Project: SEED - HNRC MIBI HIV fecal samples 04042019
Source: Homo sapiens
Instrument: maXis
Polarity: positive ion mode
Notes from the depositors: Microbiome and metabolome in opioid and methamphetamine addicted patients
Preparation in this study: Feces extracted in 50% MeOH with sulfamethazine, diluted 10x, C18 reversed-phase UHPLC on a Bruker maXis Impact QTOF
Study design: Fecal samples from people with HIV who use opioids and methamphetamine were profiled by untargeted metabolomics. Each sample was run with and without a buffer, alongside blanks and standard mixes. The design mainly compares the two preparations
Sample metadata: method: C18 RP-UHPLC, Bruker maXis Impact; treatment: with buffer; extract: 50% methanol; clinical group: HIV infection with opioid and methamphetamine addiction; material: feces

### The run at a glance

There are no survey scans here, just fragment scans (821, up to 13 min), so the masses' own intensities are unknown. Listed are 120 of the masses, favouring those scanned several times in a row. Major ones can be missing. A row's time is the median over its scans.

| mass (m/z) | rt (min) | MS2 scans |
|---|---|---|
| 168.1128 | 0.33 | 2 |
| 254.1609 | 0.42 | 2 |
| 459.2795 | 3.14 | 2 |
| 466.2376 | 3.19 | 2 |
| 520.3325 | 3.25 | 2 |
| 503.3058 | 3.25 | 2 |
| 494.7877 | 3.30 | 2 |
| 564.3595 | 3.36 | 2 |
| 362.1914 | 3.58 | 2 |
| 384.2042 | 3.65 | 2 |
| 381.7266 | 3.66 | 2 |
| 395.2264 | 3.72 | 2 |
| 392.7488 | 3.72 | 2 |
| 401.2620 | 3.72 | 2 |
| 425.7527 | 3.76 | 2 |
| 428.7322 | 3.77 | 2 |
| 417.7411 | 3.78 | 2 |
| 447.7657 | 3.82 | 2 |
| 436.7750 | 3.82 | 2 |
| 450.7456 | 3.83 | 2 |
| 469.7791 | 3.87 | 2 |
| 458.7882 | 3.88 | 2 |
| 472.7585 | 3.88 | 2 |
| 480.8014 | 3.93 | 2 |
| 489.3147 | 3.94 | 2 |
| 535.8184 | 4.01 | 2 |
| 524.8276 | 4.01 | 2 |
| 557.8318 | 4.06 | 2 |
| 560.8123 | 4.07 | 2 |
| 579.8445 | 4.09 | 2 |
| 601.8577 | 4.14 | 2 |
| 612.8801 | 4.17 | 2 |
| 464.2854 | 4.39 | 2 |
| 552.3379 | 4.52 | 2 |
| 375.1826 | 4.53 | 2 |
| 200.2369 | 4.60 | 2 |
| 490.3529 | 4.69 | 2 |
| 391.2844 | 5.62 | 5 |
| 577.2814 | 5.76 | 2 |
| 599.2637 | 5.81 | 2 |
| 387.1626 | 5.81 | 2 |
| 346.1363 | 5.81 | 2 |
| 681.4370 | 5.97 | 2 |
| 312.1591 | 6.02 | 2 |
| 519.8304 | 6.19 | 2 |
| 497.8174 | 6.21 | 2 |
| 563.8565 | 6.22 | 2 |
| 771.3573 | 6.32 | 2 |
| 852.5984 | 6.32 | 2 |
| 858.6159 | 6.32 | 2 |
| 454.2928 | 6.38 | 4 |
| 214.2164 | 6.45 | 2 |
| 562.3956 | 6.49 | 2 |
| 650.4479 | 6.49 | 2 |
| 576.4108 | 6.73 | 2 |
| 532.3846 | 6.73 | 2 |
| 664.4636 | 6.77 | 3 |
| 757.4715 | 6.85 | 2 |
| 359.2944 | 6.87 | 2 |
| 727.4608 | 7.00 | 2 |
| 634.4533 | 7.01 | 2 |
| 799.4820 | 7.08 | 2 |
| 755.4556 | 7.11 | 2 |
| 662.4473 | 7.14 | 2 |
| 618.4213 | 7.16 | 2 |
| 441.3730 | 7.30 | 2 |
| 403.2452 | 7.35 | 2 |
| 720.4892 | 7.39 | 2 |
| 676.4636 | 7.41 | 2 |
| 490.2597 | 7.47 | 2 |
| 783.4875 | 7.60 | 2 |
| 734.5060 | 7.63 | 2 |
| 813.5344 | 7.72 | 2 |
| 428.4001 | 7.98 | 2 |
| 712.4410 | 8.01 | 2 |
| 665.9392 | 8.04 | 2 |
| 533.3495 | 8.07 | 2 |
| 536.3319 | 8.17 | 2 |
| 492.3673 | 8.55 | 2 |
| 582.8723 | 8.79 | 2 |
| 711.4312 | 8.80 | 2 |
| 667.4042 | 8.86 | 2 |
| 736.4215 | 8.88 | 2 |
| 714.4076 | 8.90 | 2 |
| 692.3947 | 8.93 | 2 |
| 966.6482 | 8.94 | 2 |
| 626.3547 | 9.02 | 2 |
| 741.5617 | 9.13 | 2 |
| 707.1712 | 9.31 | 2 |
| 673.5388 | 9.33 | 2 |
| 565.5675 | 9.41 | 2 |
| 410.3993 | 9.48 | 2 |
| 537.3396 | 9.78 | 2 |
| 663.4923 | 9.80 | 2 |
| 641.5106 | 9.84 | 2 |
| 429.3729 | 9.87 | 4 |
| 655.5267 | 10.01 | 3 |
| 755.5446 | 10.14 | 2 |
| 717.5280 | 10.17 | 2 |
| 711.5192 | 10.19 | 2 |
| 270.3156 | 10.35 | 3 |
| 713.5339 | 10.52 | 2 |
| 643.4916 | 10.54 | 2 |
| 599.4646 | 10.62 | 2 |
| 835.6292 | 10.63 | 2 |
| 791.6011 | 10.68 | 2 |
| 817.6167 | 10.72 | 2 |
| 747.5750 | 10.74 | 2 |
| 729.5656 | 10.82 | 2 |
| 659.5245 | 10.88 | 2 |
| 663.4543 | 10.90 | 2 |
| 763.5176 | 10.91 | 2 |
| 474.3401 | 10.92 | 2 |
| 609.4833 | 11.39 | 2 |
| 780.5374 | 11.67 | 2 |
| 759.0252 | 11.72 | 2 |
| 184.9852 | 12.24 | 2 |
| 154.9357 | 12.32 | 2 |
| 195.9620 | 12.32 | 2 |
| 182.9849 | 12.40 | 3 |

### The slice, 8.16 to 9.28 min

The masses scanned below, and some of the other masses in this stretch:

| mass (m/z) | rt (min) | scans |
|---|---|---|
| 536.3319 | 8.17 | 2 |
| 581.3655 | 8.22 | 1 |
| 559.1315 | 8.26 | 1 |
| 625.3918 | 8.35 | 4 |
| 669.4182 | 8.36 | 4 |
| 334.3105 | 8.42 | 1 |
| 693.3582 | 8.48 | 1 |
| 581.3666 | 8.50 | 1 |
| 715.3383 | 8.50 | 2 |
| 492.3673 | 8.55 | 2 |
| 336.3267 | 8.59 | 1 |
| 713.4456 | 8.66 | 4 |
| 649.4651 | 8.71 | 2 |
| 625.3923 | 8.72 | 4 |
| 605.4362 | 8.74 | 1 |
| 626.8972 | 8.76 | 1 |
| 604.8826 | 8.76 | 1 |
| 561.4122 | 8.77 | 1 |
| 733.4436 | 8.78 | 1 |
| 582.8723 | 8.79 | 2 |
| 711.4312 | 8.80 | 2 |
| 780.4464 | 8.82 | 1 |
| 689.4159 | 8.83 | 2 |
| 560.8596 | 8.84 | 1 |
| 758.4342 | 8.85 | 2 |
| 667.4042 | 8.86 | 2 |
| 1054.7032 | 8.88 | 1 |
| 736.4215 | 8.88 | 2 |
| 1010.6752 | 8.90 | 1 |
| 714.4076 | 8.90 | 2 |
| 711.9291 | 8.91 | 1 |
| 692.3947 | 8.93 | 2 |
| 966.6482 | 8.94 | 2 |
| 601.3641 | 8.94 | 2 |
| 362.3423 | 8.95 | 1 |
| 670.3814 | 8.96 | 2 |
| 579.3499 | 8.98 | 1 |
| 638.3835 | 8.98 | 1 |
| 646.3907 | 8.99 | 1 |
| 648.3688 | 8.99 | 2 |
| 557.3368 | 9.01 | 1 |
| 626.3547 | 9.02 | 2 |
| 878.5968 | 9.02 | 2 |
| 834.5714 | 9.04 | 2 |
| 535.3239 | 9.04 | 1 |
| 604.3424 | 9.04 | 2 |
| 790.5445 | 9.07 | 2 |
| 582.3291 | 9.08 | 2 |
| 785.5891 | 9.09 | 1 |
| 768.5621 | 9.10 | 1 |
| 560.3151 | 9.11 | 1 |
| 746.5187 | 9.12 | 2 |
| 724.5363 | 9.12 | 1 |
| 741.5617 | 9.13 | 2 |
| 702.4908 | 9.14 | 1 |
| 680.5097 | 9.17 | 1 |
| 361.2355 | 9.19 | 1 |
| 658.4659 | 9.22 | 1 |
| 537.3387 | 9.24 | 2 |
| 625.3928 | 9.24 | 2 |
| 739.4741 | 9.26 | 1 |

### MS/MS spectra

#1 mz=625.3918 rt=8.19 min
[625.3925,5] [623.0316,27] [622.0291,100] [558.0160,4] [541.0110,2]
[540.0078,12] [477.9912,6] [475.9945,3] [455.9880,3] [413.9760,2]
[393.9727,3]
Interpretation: Ion formula probably C34H57O10+. The call may need more than this one scan. Much of the strong signal is not assigned to this ion.

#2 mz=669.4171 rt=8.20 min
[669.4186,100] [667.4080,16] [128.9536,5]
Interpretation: Ion formula probably C34H62NaO11+. Another ion of the same compound would help confirm this.

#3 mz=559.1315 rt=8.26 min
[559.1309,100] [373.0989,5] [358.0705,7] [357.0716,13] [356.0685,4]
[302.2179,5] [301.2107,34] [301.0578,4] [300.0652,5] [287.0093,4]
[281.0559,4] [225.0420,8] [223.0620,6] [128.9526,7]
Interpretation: Likely siloxane background ion. A better scan would help confirm this.

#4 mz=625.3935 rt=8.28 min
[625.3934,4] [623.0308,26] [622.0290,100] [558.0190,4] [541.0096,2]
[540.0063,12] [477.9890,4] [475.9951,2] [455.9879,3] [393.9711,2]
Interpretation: Ion formula probably C34H57O10+. The call may need more than this one scan. Much of the strong signal is not assigned to this ion.

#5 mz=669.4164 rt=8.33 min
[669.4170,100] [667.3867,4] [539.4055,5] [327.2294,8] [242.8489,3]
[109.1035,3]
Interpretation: Ion formula probably C34H62NaO11+. Another ion of the same compound would help confirm this.
Peak formulas, by exact mass:
  669.4170: C34H62NaO11+ precursor
  327.2294: C20H32NaO2+

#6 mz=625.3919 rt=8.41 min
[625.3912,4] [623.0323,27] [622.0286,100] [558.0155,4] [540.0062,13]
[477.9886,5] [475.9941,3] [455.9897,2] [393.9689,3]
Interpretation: Ion formula probably C34H57O10+. The call may need more than this one scan. Much of the strong signal is not assigned to this ion.

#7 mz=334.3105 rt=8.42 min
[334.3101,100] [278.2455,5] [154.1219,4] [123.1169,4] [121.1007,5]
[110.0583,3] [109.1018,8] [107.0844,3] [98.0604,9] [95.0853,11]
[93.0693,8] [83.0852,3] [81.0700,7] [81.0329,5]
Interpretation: Composition C22H40NO+; not identified further.
Peak formulas, by exact mass:
  334.3101: C22H40NO+ precursor
  154.1219: C9H16NO+
  123.1169: C9H15+
  121.1007: C9H13+
  109.1018: C8H13+
  98.0604: C5H8NO+
  95.0853: C7H11+
  93.0693: C7H9+
  83.0852: C6H11+
  81.0700: C6H9+
  81.0329: C5H5O+

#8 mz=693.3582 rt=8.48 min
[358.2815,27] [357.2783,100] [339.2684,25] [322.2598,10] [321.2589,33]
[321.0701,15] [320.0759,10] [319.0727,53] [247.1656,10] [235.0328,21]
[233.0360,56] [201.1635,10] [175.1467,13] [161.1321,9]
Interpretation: C41H54ClO7+; most likely C41H53ClO7 as [M+H]+. No structure assigned.
Peak formulas, by exact mass:
  357.2783: C24H37O2+
  339.2684: C24H35O+
  319.0727: C17H16ClO4+
  233.0360: C13H10ClO2+
  201.1635: C15H21+
  161.1321: C12H17+
Ranked candidates for C41H53ClO7 [M+H]+:
  CC(CCC(=O)O)C1CCC2C3C(O)CC4CC(OC(=O)C(C)(C)Oc5ccc(C(=O)c6ccc(Cl)cc6)cc5)CCC4(C)C3CCC12C (in silico), p=19%
  not listed, p=81%

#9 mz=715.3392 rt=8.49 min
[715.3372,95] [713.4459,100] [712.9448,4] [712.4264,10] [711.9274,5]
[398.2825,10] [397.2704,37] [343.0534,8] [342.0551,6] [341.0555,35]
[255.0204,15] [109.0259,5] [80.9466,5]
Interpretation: Appears at about the same time as scan 8, and the two masses fit one molecule, C41H53ClO7, as [M+H]+ there and [M+Na]+ here. That would make the ion C41H53ClNaO7+.

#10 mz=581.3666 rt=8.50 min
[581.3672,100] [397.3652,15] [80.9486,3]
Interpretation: Ion formula probably C30H54NaO9+. Another ion of the same compound would help confirm this.

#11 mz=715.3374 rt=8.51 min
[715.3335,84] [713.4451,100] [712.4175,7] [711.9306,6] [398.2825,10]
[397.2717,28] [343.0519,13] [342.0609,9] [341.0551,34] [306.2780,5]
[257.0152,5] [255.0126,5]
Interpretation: Comes out with scan 8, and the two masses fit one molecule, C41H53ClO7, as [M+H]+ there and [M+Na]+ here. The ion is then C41H53ClNaO7+.

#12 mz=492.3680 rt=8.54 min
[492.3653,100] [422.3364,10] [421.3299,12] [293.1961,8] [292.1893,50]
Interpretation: Ion formula probably C27H51NNaO5+. A better scan would help confirm this.

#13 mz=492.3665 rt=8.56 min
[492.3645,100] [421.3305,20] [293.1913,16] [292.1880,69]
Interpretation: C27H51NNaO5+; most likely C27H51NO5 as [M+Na]+. No structure assigned.
Peak formulas, by exact mass:
  492.3645: C27H51NNaO5+ precursor
  421.3305: C26H45O4+
  292.1880: C15H27NNaO3+

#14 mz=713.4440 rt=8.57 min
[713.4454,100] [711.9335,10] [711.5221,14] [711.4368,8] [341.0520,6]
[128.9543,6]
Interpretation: Ion formula probably C36H66NaO12+. Another ion of the same compound would help confirm this.

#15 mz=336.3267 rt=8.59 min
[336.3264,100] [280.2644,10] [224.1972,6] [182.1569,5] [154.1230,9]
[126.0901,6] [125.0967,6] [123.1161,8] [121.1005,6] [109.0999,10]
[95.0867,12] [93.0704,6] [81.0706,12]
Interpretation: Composition C22H42NO+; not identified further. A better scan would help confirm this.

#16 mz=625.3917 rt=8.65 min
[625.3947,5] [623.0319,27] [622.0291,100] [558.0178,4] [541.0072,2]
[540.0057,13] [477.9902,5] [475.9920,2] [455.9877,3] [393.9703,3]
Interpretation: Ion formula probably C34H57O10+. The call may need more than this one scan. Much of the strong signal is not assigned to this ion.

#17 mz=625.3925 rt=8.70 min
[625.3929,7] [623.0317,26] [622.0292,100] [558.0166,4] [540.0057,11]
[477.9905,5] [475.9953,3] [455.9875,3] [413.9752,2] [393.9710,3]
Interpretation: Ion formula probably C34H57O10+. The call may need more than this one scan. Much of the strong signal is not assigned to this ion.

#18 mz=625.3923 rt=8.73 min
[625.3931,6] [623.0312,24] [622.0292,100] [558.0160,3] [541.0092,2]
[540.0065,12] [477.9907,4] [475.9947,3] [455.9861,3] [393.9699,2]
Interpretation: Ion formula probably C34H57O10+. The call may need more than this one scan. Much of the strong signal is not assigned to this ion.

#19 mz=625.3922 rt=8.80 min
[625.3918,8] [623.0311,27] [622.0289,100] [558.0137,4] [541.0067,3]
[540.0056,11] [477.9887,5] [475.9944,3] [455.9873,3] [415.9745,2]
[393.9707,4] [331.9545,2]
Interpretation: Ion formula probably C34H57O10+. The call may need more than this one scan. Much of the strong signal is not assigned to this ion.

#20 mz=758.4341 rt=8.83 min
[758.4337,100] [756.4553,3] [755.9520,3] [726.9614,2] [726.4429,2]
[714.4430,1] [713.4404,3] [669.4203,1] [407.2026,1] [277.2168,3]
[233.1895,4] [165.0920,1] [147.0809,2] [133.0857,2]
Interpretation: By mass alone: 133.0857 C6H13O3+. Often a marker: 133.0857 (polyethylene glycol unit); isomers are possible.

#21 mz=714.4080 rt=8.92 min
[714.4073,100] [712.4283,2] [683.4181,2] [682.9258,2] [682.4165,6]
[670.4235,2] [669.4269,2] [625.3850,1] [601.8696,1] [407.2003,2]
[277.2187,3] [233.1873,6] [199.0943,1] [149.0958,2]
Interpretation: By mass alone: 149.0958 C10H13O+.

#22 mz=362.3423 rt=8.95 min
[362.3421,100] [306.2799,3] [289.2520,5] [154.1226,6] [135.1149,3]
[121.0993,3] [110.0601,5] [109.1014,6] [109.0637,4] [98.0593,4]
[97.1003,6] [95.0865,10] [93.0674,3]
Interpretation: Ion formula probably C24H44NO+.
Peak formulas, by exact mass:
  362.3421: C24H44NO+ precursor
  306.2799: C20H36NO+ (C4H8 lost)
  289.2520: C20H33O+ (C4H11N lost)
  154.1226: C9H16NO+
  110.0601: C6H8NO+
  109.1014: C8H13+
  109.0637: C7H9O+
  98.0593: C5H8NO+
  97.1003: C7H13+

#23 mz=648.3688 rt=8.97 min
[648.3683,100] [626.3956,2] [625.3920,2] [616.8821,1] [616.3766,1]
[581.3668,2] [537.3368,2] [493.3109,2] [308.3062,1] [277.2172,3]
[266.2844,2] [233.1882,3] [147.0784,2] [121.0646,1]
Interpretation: By mass alone: 121.0646 C8H9O+.

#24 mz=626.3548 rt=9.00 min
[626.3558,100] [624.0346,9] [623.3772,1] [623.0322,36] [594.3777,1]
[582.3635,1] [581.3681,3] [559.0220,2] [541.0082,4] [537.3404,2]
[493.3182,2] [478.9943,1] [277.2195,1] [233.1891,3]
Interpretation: Ion formula probably C32H52NO11+. A better scan would help confirm this.

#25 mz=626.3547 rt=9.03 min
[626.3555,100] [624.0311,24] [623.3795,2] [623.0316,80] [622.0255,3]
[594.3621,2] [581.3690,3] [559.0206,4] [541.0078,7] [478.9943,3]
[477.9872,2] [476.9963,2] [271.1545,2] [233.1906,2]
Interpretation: Ion formula probably C32H52NO11+. A better scan would help confirm this.

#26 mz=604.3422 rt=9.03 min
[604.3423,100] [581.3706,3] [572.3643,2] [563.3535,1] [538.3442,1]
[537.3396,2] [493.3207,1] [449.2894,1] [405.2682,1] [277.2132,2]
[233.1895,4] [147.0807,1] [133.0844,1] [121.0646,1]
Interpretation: By mass alone: 121.0646 C8H9O+.

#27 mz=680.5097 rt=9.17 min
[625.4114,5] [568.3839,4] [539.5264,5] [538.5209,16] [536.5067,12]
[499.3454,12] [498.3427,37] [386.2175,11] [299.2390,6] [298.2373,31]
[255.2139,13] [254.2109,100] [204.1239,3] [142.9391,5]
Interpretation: Candidate ion formulas, none certain: C39H70NO8+, score 0.77. If right, neutral C39H69NO8, [M+H]+. Assuming C39H70NO8+: peaks explained: 498.3427 C27H48NO7+, 386.2175 C19H32NO7+, 298.2373 C17H32NO3+, 254.2109 C15H28NO2+.

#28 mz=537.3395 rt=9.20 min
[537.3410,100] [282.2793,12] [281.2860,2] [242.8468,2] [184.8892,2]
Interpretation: Ion formula probably C28H50NaO8+. Another ion of the same compound would help confirm this.

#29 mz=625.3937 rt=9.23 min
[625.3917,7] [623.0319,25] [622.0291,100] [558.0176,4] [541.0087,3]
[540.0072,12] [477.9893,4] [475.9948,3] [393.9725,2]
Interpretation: Ion formula probably C32H58NaO10+. Another ion of the same compound would help confirm this. Much of the strong signal is not assigned to this ion.

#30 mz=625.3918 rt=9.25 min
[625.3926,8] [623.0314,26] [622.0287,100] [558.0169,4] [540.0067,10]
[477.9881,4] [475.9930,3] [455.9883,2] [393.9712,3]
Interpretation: Ion formula probably C32H58NaO10+. Another ion of the same compound would help confirm this. Much of the strong signal is not assigned to this ion.

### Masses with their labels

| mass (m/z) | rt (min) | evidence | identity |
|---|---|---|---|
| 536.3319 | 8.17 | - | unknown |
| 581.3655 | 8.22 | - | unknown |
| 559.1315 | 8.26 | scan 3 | probably a siloxane background ion |
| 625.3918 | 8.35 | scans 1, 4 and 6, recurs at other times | tentatively C34H57O10+ (the spectrum may be mixed) (perhaps background, or a peak's tail) |
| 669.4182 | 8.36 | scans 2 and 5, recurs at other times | tentatively C34H62NaO11+ (perhaps background, or a peak's tail) |
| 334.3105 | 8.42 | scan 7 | C22H40NO+ |
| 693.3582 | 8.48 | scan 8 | probably C41H53ClO7 [M+H]+ |
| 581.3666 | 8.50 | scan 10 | tentatively C30H54NaO9+ |
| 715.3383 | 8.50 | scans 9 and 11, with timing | probably [M+Na]+ of the molecule that gives 693.3582 (C41H53ClO7) |
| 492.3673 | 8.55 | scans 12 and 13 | probably C27H51NO5 [M+Na]+ |
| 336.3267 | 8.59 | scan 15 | probably C22H42NO+ |
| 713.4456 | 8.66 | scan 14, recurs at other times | tentatively C36H66NaO12+ (perhaps background, or a peak's tail) |
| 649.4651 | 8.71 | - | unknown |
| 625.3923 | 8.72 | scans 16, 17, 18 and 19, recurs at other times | tentatively C34H57O10+ (the spectrum may be mixed) (perhaps background, or a peak's tail) |
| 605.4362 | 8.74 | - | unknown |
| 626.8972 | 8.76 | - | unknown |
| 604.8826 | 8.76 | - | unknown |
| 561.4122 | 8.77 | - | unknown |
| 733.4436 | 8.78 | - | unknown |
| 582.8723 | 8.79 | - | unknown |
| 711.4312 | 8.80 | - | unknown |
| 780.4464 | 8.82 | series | probably an ethoxylated polymer, in a series with steps of C2H4O |
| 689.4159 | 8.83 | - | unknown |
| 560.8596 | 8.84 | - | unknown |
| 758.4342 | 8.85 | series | probably an ethoxylated polymer, in a series with steps of C2H4O |
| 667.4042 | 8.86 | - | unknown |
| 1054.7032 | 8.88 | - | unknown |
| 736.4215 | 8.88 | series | probably an ethoxylated polymer, in a series with steps of C2H4O |
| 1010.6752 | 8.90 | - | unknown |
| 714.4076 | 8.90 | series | probably an ethoxylated polymer, in a series with steps of C2H4O |
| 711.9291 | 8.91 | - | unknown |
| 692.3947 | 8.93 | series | probably an ethoxylated polymer, in a series with steps of C2H4O |
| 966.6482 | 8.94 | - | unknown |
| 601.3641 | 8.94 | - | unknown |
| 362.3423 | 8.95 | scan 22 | tentatively C24H44NO+ |
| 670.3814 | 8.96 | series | probably an ethoxylated polymer, in a series with steps of C2H4O |
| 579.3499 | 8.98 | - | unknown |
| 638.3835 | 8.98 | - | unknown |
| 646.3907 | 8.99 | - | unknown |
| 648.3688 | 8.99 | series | probably an ethoxylated polymer, in a series with steps of C2H4O |
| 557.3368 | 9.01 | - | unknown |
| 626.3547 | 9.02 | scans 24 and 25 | tentatively C32H52NO11+, in a PEG-type series, so probably a contaminant |
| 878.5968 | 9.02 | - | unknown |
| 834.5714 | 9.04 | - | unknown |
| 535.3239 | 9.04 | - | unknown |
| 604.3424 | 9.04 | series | probably an ethoxylated polymer, in a series with steps of C2H4O |
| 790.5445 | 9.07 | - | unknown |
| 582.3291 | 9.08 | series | probably an ethoxylated polymer, in a series with steps of C2H4O |
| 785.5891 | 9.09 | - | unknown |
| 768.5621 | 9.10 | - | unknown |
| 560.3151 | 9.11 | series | probably an ethoxylated polymer, in a series with steps of C2H4O |
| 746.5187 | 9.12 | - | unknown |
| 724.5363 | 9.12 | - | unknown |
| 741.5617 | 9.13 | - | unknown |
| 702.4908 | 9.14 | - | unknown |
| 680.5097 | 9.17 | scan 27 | unknown |
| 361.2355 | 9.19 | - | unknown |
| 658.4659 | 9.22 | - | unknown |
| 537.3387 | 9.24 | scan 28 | tentatively C28H50NaO8+ |
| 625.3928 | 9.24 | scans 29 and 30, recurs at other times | tentatively C32H58NaO10+ (the spectrum may be mixed) (perhaps background, or a peak's tail) |
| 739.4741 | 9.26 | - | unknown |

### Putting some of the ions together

- At 8.48 min, 2 masses probably come from one molecule, C41H53ClO7: 693.3582 [M+H]+ and 715.3383 [M+Na]+.